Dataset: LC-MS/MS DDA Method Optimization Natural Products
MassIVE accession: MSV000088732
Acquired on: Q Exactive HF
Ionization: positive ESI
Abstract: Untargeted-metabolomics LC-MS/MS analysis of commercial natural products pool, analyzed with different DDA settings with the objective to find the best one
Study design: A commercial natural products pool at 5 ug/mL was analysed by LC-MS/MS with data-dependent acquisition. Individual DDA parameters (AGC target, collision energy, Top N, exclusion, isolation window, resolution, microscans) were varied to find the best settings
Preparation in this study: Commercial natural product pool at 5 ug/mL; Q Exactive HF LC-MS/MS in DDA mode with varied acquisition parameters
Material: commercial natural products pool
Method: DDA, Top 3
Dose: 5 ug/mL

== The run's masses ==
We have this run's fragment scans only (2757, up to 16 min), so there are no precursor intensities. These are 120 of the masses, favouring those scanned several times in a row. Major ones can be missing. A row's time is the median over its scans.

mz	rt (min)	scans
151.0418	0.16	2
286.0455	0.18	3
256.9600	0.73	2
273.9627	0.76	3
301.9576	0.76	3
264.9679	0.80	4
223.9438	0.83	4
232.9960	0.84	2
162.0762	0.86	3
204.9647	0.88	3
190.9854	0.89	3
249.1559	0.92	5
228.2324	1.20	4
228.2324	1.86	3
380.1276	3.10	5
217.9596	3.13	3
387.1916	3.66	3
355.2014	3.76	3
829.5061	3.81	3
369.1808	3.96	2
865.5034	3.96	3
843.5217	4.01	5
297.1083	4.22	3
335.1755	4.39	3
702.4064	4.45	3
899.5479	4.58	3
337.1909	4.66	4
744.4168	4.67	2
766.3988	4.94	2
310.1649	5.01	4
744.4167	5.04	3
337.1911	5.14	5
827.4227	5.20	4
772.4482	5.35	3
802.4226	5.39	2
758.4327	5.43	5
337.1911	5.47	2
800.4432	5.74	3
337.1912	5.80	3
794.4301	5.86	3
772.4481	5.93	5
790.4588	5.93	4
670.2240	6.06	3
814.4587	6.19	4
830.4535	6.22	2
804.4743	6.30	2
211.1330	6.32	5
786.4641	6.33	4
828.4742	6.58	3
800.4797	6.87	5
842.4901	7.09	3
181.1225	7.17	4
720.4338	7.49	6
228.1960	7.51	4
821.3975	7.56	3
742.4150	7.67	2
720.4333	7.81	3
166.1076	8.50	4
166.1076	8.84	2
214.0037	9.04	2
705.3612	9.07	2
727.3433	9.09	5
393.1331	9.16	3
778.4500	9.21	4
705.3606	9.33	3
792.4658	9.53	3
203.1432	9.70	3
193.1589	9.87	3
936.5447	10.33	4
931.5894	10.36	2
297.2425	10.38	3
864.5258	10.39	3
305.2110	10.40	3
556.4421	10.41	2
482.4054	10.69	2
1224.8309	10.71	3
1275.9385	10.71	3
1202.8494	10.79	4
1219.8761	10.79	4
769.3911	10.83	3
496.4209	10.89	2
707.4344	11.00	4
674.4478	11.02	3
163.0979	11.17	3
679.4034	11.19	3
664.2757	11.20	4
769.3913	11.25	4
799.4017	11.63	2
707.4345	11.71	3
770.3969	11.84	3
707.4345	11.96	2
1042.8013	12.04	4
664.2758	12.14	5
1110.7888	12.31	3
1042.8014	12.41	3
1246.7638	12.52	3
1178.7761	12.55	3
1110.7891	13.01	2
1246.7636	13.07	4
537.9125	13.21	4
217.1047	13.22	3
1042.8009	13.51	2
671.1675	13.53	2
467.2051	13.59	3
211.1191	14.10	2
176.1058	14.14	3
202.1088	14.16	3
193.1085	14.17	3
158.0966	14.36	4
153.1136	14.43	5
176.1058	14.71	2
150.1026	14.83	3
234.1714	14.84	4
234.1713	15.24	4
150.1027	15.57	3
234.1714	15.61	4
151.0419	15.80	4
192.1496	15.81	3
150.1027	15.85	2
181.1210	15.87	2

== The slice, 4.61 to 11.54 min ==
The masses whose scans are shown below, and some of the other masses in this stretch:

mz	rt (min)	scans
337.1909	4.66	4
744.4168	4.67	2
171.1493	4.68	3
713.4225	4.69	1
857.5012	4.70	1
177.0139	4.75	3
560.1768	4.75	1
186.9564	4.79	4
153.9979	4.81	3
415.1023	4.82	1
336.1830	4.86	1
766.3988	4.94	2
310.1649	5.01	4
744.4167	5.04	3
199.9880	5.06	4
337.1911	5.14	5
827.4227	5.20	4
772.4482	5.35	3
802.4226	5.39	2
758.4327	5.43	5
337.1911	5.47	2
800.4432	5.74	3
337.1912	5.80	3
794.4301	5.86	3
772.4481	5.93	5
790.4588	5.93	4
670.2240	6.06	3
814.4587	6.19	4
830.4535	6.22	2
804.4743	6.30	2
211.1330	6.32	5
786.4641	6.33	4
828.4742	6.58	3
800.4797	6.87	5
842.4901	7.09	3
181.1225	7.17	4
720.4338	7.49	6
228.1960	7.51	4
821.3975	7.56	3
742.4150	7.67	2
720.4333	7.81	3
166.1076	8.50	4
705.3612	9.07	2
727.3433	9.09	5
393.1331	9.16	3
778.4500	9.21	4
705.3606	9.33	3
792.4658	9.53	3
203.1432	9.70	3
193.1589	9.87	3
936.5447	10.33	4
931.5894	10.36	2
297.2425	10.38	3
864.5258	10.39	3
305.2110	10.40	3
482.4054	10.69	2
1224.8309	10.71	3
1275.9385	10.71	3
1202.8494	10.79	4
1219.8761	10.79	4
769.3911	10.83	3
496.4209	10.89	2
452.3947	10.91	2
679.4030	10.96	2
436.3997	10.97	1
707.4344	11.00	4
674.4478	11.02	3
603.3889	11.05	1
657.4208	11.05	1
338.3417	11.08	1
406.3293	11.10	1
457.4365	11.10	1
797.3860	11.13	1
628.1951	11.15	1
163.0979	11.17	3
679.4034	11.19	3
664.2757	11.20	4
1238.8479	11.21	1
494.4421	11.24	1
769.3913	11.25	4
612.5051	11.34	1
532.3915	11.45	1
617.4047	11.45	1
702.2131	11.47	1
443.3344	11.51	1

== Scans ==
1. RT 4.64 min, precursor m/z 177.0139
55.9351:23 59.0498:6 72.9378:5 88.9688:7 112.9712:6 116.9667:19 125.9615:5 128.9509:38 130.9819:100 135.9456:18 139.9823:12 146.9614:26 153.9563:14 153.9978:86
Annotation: Reads as inorganic or metal-containing ion.

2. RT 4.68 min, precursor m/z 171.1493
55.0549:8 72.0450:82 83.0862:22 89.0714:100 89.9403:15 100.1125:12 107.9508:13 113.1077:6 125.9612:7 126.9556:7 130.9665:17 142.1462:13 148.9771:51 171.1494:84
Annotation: C9H19N2O+; most likely C9H18N2O as [M+H]+. No structure assigned.
Chance of each structure for C9H18N2O [M+H]+: 3-Cyclohexyl-1,1-dimethylurea, CN(C)C(=O)NC1CCCCC1 0.49 | not listed 0.51
Peaks: 171.1494: C9H19N2O+ precursor | 113.1077: C6H13N2+ (C3H6O lost) | 100.1125: C6H14N+ (C3H5NO lost) | 89.0714: C3H9N2O+ (C6H10 lost) | 83.0862: C6H11+ (C3H8N2O lost) | 72.0450: C3H6NO+ (C6H13N lost) | 55.0549: C4H7+ (C5H12N2O lost)

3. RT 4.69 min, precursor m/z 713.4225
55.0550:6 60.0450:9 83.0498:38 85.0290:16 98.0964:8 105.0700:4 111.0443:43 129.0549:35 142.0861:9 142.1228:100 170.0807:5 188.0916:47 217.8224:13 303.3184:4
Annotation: Ion formula probably C36H61N2O12+.
Peaks: 188.0916: C8H14NO4+ | 170.0807: C8H12NO3+ | 142.1228: C8H16NO+ | 142.0861: C7H12NO2+ | 129.0549: C6H9O3+ | 111.0443: C6H7O2+ | 98.0964: C6H12N+ | 85.0290: C4H5O2+ | 83.0498: C5H7O+ | 60.0450: C2H6NO+ | 55.0550: C4H7+

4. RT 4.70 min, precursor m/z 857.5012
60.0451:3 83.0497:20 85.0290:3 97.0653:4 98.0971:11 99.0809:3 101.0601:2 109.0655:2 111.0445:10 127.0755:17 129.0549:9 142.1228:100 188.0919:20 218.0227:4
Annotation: Ion formula probably C43H73N2O15+.
Peaks: 188.0919: C8H14NO4+ | 142.1228: C8H16NO+ | 129.0549: C6H9O3+ | 127.0755: C7H11O2+ | 111.0445: C6H7O2+ | 98.0971: C6H12N+ | 83.0497: C5H7O+

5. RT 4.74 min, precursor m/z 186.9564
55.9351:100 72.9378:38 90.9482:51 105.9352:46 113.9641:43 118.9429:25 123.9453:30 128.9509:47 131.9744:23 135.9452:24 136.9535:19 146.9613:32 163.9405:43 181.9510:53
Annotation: Reads as inorganic or metal-containing ion.

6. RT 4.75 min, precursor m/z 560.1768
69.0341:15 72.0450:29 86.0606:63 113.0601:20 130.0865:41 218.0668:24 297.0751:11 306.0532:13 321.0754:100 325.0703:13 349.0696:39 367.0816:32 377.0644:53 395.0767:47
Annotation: Tentatively COc1cccc2c1C(=O)c1c(O)c3c(c(O)c1C2=O)CC(O)(C(=O)C(O)O)CC3OC1CC(N)C(O)C(C)O1 or a related isomer (C27H29NO12, [M+H]+).
Chance of each structure for C27H29NO12 [M+H]+: COc1cccc2c1C(=O)c1c(O)c3c(c(O)c1C2=O)CC(O)(C(=O)C(O)O)CC3OC1CC(N)C(O)C(C)O1 0.23 | COc1cccc2c1C(=O)c1c(O)c3c(c(O)c1C2=O)CC(O)(C(=O)CO)CC3(O)OC1CC(N)C(O)C(C)O1 0.04 | not listed 0.73
Peaks: 395.0767: C21H15O8+ (C6H15NO4 lost) | 367.0816: C20H15O7+ (C7H15NO5 lost) | 325.0703: C18H13O6+ | 321.0754: C19H13O5+ | 306.0532: C18H10O5+• | 218.0668: C8H12NO6+ | 130.0865: C6H12NO2+ | 113.0601: C6H9O2+ | 86.0606: C4H8NO+ | 72.0450: C3H6NO+ | 69.0341: C4H5O+

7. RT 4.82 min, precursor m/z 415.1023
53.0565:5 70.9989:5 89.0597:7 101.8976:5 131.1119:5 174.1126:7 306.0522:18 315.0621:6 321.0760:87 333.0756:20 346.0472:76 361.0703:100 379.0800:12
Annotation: Likely Adriamycinone, COc1cccc2c1C(=O)c1c(O)c3c(c(O)c1C2=O)CC(O)(C(=O)CO)CC3O (C21H18O9, [M+H]+).
Chance of each structure for C21H18O9 [M+H]+: Adriamycinone, COc1cccc2c1C(=O)c1c(O)c3c(c(O)c1C2=O)CC(O)(C(=O)CO)CC3O 0.79 | not listed 0.21
Peaks: 361.0703: C21H13O6+ (3 H2O lost) | 333.0756: C20H13O5+ | 321.0760: C19H13O5+ (C2H6O4 lost) | 306.0522: C18H10O5+• | 89.0597: C4H9O2+

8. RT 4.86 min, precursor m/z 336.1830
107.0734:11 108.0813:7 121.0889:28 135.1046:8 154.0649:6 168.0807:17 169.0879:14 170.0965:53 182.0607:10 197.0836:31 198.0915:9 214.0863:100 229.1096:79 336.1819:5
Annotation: By mass alone: 170.0965 C12H12N+, 108.0813 C7H10N+.

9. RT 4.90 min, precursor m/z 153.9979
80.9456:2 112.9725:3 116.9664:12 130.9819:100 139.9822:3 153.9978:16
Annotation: Reads as inorganic or metal-containing ion.

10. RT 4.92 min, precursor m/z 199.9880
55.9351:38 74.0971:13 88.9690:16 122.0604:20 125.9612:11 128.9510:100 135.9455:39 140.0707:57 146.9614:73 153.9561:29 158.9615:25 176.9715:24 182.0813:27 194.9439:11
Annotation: Reads as inorganic or metal-containing ion.

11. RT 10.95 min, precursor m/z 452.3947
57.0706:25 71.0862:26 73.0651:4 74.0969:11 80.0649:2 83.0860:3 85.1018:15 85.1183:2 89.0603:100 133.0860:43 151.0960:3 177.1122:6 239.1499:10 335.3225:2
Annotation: Tentatively CCCCCCCCCCCCCCOCCOCCOCCOCCOCCO or a related isomer (C24H50O6, [M+NH4]+).
Peaks: 239.1499: C10H23O6+ | 85.1018: C6H13+ | 71.0862: C5H11+ | 57.0706: C4H9+

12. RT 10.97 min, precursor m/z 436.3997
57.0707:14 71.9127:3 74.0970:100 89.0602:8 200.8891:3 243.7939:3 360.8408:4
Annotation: Ion formula probably C24H54NO5+.
Peaks: 57.0707: C4H9+

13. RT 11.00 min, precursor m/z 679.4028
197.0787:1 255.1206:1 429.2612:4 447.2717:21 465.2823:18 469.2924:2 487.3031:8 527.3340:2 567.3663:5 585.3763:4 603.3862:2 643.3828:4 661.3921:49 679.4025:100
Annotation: Tentatively Monensin B, COC(C(C)C(=O)O)C(C)C1OC2(CCC(C)(C3CCC(C)(C4OC(C5OC(O)(CO)C(C)CC5C)CC4C)O3)O2)CC(O)C1C or a related isomer (C35H60O11, [M+Na]+).
Chance of each structure for C35H60O11 [M+Na]+: Monensin B, COC(C(C)C(=O)O)C(C)C1OC2(CCC(C)(C3CCC(C)(C4OC(C5OC(O)(CO)C(C)CC5C)CC4C)O3)O2)CC(O)C1C 0.43 | not listed 0.57
Peaks: 679.4025: C35H60NaO11+ precursor | 661.3921: C35H58NaO10+ (H2O lost) | 585.3763: C33H54NaO7+ (C2H6O4 lost) | 487.3031: C27H44NaO6+ (C8H16O5 lost) | 469.2924: C27H42NaO5+ | 465.2823: C24H42NaO7+ | 447.2717: C24H40NaO6+ | 429.2612: C24H38NaO5+

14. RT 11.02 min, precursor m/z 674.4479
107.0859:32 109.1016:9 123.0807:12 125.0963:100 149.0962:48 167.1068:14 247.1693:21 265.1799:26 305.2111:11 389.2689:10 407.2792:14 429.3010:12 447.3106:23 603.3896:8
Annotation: Appears at about the same time as scan 13, and together they fit one molecule, C35H60O11, as [M+Na]+ there and [M+NH4]+ here. Tentatively Monensin B, COC(C(C)C(=O)O)C(C)C1OC2(CCC(C)(C3CCC(C)(C4OC(C5OC(O)(CO)C(C)CC5C)CC4C)O3)O2)CC(O)C1C or a related isomer (C35H60O11, [M+NH4]+). Class: Fatty Acyls.
Chance of each structure for C35H60O11 [M+NH4]+: Monensin B, COC(C(C)C(=O)O)C(C)C1OC2(CCC(C)(C3CCC(C)(C4OC(C5OC(O)(CO)C(C)CC5C)CC4C)O3)O2)CC(O)C1C 0.42 | CCC1(C2OC(C3OC(O)(CO)C(C)CC3C)CC2C)CCC(C2(C)CCC3(CC(O)C(C)C(C(C)C(O)C(C)C(=O)O)O3)O2)O1 0.05 | not listed 0.53
Peaks: 603.3896: C35H55O8+ | 407.2792: C24H39O5+ | 305.2111: C19H29O3+ | 265.1799: C16H25O3+ | 247.1693: C16H23O2+ | 167.1068: C10H15O2+ | 149.0962: C10H13O+ | 125.0963: C8H13O+ | 123.0807: C8H11O+ | 109.1016: C8H13+ | 107.0859: C8H11+

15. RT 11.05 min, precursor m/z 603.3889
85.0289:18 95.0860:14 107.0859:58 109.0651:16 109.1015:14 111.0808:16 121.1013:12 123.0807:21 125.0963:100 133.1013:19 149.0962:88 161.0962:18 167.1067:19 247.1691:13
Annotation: Ion formula probably C35H55O8+.
Peaks: 247.1691: C16H23O2+ | 167.1067: C10H15O2+ | 161.0962: C11H13O+ | 149.0962: C10H13O+ | 133.1013: C10H13+ | 125.0963: C8H13O+ | 123.0807: C8H11O+ | 121.1013: C9H13+ | 111.0808: C7H11O+ | 109.1015: C8H13+ | 109.0651: C7H9O+ | 107.0859: C8H11+ | 95.0860: C7H11+ | 85.0289: C4H5O2+

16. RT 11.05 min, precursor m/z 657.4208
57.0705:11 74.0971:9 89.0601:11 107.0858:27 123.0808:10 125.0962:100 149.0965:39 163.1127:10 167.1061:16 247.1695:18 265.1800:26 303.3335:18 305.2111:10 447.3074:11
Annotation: Tentatively Monensin B, COC(C(C)C(=O)O)C(C)C1OC2(CCC(C)(C3CCC(C)(C4OC(C5OC(O)(CO)C(C)CC5C)CC4C)O3)O2)CC(O)C1C or a related isomer (C35H60O11, [M+H]+). Class: Fatty Acyls.
Chance of each structure for C35H60O11 [M+H]+: Monensin B, COC(C(C)C(=O)O)C(C)C1OC2(CCC(C)(C3CCC(C)(C4OC(C5OC(O)(CO)C(C)CC5C)CC4C)O3)O2)CC(O)C1C 0.28 | CCC1(C2OC(C3OC(O)(CO)C(C)CC3C)CC2C)CCC(C2(C)CCC3(CC(O)C(C)C(C(C)C(O)C(C)C(=O)O)O3)O2)O1 0.03 | not listed 0.69
Peaks: 305.2111: C19H29O3+ | 265.1800: C16H25O3+ | 247.1695: C16H23O2+ | 167.1061: C10H15O2+ | 163.1127: C11H15O+ | 149.0965: C10H13O+ | 125.0962: C8H13O+ | 123.0808: C8H11O+ | 107.0858: C8H11+ | 89.0601: C4H9O2+ | 57.0705: C4H9+

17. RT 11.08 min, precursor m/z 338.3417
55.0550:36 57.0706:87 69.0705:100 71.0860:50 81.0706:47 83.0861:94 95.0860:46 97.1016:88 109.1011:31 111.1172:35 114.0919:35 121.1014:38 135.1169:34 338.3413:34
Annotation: C22H44NO+; most likely C22H43NO as [M+H]+. No structure assigned.
Peaks: 338.3413: C22H44NO+ precursor | 135.1169: C10H15+ | 121.1014: C9H13+ | 114.0919: C6H12NO+ | 111.1172: C8H15+ | 109.1011: C8H13+ | 97.1016: C7H13+ | 95.0860: C7H11+ | 83.0861: C6H11+ | 81.0706: C6H9+ | 71.0860: C5H11+ | 69.0705: C5H9+ | 57.0706: C4H9+ | 55.0550: C4H7+

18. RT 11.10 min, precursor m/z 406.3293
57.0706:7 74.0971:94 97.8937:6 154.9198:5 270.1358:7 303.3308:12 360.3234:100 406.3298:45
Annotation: Ion formula probably C23H45NNaO3+. This scan alone may not settle the call.
Chance of each structure for C23H45NO3 [M+Na]+: Serinolamide A, CCCCCCCCCCCCCC=CCCC(=O)N(C)C(CO)COC 0.21 | not listed 0.79
Peaks: 406.3298: C23H45NNaO3+ precursor | 360.3234: C22H43NNaO+ (CH2O2 lost) | 74.0971: C4H12N+ | 57.0706: C4H9+

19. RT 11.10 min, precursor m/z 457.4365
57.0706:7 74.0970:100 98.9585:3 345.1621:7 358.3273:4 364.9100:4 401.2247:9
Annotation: By mass alone: 74.0970 C4H12N+. Formula candidates: C27H57N2O3+, score 0.29.

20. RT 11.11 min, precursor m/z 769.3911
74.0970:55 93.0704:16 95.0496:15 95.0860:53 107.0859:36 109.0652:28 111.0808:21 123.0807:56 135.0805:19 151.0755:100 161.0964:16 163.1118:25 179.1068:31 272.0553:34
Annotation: C41H57N2O12+; most likely C41H56N2O12 as [M+H]+. No structure assigned.
Chance of each structure for C41H56N2O12 [M+H]+: CCN(CC)C(=O)COc1cc2c(O)c3c(O)c(C)c4c(c13)C(=O)C(C)(OC=CC(OC)C(C)C(O)C(C)C(O)C(C)C(O)C(C)C=CC=C(C)C(=O)N2)O4 0.29 | CCCNCc1c2c(O)c3c(O)c(C)c4c(c3c1O)C(=O)C(C)(OC=CC(OC)C(C)C(OC(C)=O)C(C)C(O)C(C)C(O)C(C)C=CC=C(C)C(=O)N2)O4 0.07 | not listed 0.64
Peaks: 272.0553: C14H10NO5+ | 179.1068: C11H15O2+ | 163.1118: C11H15O+ | 161.0964: C11H13O+ | 151.0755: C9H11O2+ | 135.0805: C9H11O+ | 123.0807: C8H11O+ | 111.0808: C7H11O+ | 109.0652: C7H9O+ | 107.0859: C8H11+ | 95.0860: C7H11+ | 95.0496: C6H7O+ | 93.0704: C7H9+ | 74.0970: C4H12N+

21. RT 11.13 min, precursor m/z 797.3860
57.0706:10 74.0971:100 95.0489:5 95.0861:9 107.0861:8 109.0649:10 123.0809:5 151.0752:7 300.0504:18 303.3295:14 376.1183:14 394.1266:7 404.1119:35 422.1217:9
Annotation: Ion formula probably C42H57N2O13+. This scan alone may not settle the call.
Peaks: 404.1119: C20H20O9+• | 376.1183: C22H18NO5+ | 300.0504: C15H10NO6+ | 151.0752: C9H11O2+ | 123.0809: C8H11O+ | 109.0649: C7H9O+ | 107.0861: C8H11+ | 95.0861: C7H11+ | 95.0489: C6H7O+ | 74.0971: C4H12N+ | 57.0706: C4H9+

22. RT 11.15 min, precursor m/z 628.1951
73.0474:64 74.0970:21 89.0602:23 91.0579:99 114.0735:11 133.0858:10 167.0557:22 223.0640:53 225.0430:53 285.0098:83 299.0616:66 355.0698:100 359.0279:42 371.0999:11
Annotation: Reads as siloxane background ion.

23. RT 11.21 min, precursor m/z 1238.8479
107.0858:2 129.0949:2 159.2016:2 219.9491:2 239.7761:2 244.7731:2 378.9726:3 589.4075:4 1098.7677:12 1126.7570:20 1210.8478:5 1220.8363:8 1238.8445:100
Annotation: Tentatively CC=CCC(C)C(O)C1C(=O)NC(CC)C(=O)N(C)CC(=O)N(C)C(CC(C)C)C(=O)NC(C(C)C)C(=O)N(C)C(CC(C)C)C(=O)NC(C)C(=O)N(C)C(C)C(=O)N(C)C(CC(C)C)C(=O)N(C)C(CC(C)C)C(=O)N(C)C(C(C)C)C(=O)N1C or a related isomer (C63H113N11O12, [M+Na]+).
Peaks: 1238.8445: C63H113N11NaO12+ precursor | 1220.8363: C63H111N11NaO11+ (H2O lost) | 1126.7570: C56H101N11NaO11+ (C7H12O lost) | 107.0858: C8H11+

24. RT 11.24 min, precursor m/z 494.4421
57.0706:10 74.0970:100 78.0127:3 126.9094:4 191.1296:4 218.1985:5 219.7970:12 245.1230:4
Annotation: Ion formula probably C27H60NO6+. This scan alone may not settle the call.
Peaks: 57.0706: C4H9+

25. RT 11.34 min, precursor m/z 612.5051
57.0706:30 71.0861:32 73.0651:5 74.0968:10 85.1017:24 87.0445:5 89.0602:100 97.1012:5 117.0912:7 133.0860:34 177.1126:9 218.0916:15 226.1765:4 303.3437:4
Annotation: Tentatively CCCCCCCCCCCCOCCOCCOCCOCCOCCOCCOCCOCCOCCCC or a related isomer (C32H66O9, [M+NH4]+).
Peaks: 117.0912: C6H13O2+ | 97.1012: C7H13+ | 87.0445: C4H7O2+ | 85.1017: C6H13+ | 73.0651: C4H9O+ | 71.0861: C5H11+ | 57.0706: C4H9+

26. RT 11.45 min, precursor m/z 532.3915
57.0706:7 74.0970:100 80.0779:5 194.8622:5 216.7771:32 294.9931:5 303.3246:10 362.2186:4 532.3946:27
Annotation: Ion formula probably C32H55NO3P+. This scan alone may not settle the call.
Peaks: 532.3946: C32H55NO3P+ precursor | 57.0706: C4H9+

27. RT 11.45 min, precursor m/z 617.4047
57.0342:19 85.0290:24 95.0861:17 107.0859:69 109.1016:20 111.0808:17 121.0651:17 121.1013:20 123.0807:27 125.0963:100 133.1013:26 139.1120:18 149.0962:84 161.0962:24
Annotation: Ion formula probably C36H57O8+.
Peaks: 161.0962: C11H13O+ | 149.0962: C10H13O+ | 139.1120: C9H15O+ | 133.1013: C10H13+ | 125.0963: C8H13O+ | 123.0807: C8H11O+ | 121.1013: C9H13+ | 121.0651: C8H9O+ | 111.0808: C7H11O+ | 109.1016: C8H13+ | 107.0859: C8H11+ | 95.0861: C7H11+ | 85.0290: C4H5O2+ | 57.0342: C3H5O+

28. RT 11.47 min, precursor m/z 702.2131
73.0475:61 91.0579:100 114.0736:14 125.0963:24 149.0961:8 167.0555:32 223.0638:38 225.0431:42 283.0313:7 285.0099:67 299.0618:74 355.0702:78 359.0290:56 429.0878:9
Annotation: Reads as siloxane background ion.

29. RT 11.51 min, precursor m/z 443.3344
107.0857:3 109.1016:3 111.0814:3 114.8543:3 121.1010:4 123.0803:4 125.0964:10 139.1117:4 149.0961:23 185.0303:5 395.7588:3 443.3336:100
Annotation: By mass alone: 149.0961 C10H13O+, 139.1117 C9H15O+, 125.0964 C8H13O+, 123.0803 C8H11O+, 121.1010 C9H13+, 109.1016 C8H13+, 107.0857 C8H11+.

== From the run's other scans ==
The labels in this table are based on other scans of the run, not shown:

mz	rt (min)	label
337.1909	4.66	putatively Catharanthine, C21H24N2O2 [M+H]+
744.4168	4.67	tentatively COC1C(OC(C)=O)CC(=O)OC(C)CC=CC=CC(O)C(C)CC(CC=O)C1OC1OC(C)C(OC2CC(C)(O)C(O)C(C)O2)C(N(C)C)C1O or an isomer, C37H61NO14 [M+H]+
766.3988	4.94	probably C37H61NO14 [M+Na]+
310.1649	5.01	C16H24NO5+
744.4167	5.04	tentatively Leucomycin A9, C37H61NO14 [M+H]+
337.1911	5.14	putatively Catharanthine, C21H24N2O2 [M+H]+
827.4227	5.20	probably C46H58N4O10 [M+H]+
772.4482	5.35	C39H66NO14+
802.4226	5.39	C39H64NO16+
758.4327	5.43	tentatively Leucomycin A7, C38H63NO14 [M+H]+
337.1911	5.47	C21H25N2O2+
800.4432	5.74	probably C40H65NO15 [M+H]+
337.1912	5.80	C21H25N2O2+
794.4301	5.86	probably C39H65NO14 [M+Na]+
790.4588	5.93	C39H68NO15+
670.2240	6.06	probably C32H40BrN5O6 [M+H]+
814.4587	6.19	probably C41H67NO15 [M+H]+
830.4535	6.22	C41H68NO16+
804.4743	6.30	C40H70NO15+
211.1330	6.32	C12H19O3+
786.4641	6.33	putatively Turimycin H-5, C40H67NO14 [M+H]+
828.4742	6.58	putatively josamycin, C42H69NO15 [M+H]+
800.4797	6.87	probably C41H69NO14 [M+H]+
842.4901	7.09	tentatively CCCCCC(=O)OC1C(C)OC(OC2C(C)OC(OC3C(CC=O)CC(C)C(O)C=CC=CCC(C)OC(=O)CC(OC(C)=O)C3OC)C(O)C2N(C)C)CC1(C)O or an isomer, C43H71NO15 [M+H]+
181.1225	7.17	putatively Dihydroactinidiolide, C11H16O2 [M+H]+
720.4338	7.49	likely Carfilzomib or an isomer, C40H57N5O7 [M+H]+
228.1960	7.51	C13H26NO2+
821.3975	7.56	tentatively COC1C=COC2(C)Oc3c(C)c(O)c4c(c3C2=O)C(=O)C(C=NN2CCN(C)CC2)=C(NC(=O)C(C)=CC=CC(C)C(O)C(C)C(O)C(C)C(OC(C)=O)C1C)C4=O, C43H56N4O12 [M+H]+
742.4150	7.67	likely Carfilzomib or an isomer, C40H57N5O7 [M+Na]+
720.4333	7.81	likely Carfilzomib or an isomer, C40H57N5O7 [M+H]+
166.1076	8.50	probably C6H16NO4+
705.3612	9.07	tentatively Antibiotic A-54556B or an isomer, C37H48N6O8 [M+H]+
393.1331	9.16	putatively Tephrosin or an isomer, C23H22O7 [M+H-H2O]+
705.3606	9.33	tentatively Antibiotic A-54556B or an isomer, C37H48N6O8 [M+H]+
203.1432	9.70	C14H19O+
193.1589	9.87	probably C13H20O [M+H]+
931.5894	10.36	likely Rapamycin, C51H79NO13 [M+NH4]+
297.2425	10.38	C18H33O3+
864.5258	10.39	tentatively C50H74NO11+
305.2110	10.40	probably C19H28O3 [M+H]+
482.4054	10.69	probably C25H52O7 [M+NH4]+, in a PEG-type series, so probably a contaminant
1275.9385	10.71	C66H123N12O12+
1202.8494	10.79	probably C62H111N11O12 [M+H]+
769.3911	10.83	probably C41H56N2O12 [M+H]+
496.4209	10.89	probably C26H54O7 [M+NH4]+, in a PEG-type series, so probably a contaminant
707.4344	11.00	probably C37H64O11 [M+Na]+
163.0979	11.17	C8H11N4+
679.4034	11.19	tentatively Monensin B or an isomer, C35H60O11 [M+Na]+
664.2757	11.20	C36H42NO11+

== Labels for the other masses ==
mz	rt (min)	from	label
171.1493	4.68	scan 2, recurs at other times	probably C9H18N2O [M+H]+ (perhaps background, or a peak's tail)
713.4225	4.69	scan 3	tentatively C36H61N2O12+
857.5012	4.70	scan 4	tentatively C43H73N2O15+
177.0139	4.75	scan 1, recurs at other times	probably an inorganic or metal-containing ion (perhaps background, or a peak's tail)
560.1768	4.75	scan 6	tentatively COc1cccc2c1C(=O)c1c(O)c3c(c(O)c1C2=O)CC(O)(C(=O)C(O)O)CC3OC1CC(N)C(O)C(C)O1 or an isomer, C27H29NO12 [M+H]+
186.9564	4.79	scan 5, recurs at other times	probably an inorganic or metal-containing ion (perhaps background, or a peak's tail)
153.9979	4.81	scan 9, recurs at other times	probably an inorganic or metal-containing ion (perhaps background, or a peak's tail)
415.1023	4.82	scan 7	likely Adriamycinone, C21H18O9 [M+H]+
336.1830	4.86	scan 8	no label
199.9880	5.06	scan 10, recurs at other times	probably an inorganic or metal-containing ion (perhaps background, or a peak's tail)
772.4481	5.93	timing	probably [M+H]+ of the molecule that gives 794.4301 (C39H65NO14)
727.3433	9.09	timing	probably [M+Na]+ of the molecule that gives 705.3612 (tentatively Antibiotic A-54556B or an isomer)
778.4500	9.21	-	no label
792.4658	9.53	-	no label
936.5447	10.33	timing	probably [M+Na]+ of the molecule that gives 931.5894 (likely Rapamycin)
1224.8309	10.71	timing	probably [M+Na]+ of the molecule that gives 1202.8494 (C62H111N11O12)
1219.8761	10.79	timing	probably [M+NH4]+ of the molecule that gives 1202.8494 (C62H111N11O12)
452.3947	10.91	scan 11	tentatively CCCCCCCCCCCCCCOCCOCCOCCOCCOCCO or an isomer, C24H50O6 [M+NH4]+, usually a lab contaminant
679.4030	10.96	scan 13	tentatively Monensin B or an isomer, C35H60O11 [M+Na]+
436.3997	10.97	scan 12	tentatively C24H54NO5+, in a PEG-type series, so probably a contaminant
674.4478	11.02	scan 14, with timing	probably [M+NH4]+ of the molecule that gives 657.4208 (tentatively Monensin B or an isomer)
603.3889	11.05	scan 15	tentatively C35H55O8+
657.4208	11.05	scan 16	tentatively Monensin B or an isomer, C35H60O11 [M+H]+
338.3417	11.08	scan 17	probably C22H43NO [M+H]+
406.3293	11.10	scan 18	tentatively C23H45NNaO3+
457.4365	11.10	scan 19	no label
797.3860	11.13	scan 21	tentatively C42H57N2O13+
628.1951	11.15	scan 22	probably a siloxane background ion
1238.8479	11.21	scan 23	tentatively CC=CCC(C)C(O)C1C(=O)NC(CC)C(=O)N(C)CC(=O)N(C)C(CC(C)C)C(=O)NC(C(C)C)C(=O)N(C)C(CC(C)C)C(=O)NC(C)C(=O)N(C)C(C)C(=O)N(C)C(CC(C)C)C(=O)N(C)C(CC(C)C)C(=O)N(C)C(C(C)C)C(=O)N1C or an isomer, C63H113N11O12 [M+Na]+
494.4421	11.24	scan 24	tentatively C27H60NO6+
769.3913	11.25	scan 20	probably C41H56N2O12 [M+H]+
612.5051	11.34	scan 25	tentatively CCCCCCCCCCCCOCCOCCOCCOCCOCCOCCOCCOCCOCCCC or an isomer, C32H66O9 [M+NH4]+, usually a lab contaminant
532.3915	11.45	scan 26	tentatively C32H55NO3P+
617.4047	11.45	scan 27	tentatively C36H57O8+
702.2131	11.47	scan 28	probably a siloxane background ion
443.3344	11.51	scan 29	no label

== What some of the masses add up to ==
- At 5.86 min, 2 masses probably come from one molecule, C39H65NO14: 794.4301 [M+Na]+ and 772.4481 [M+H]+.
- At 9.07 min, 2 masses probably come from one molecule, tentatively Antibiotic A-54556B or an isomer (C37H48N6O8): 705.3612 [M+H]+ and 727.3433 [M+Na]+.
- At 10.36 min, 2 masses probably come from one molecule, likely Rapamycin (C51H79NO13): 931.5894 [M+NH4]+ and 936.5447 [M+Na]+.
- At 10.79 min, 3 masses probably come from one molecule, C62H111N11O12: 1202.8494 [M+H]+, 1224.8309 [M+Na]+ and 1219.8761 [M+NH4]+.
- At 11.05 min, 2 masses probably come from one molecule, tentatively Monensin B or an isomer (C35H60O11): 657.4208 [M+H]+ and 674.4478 [M+NH4]+.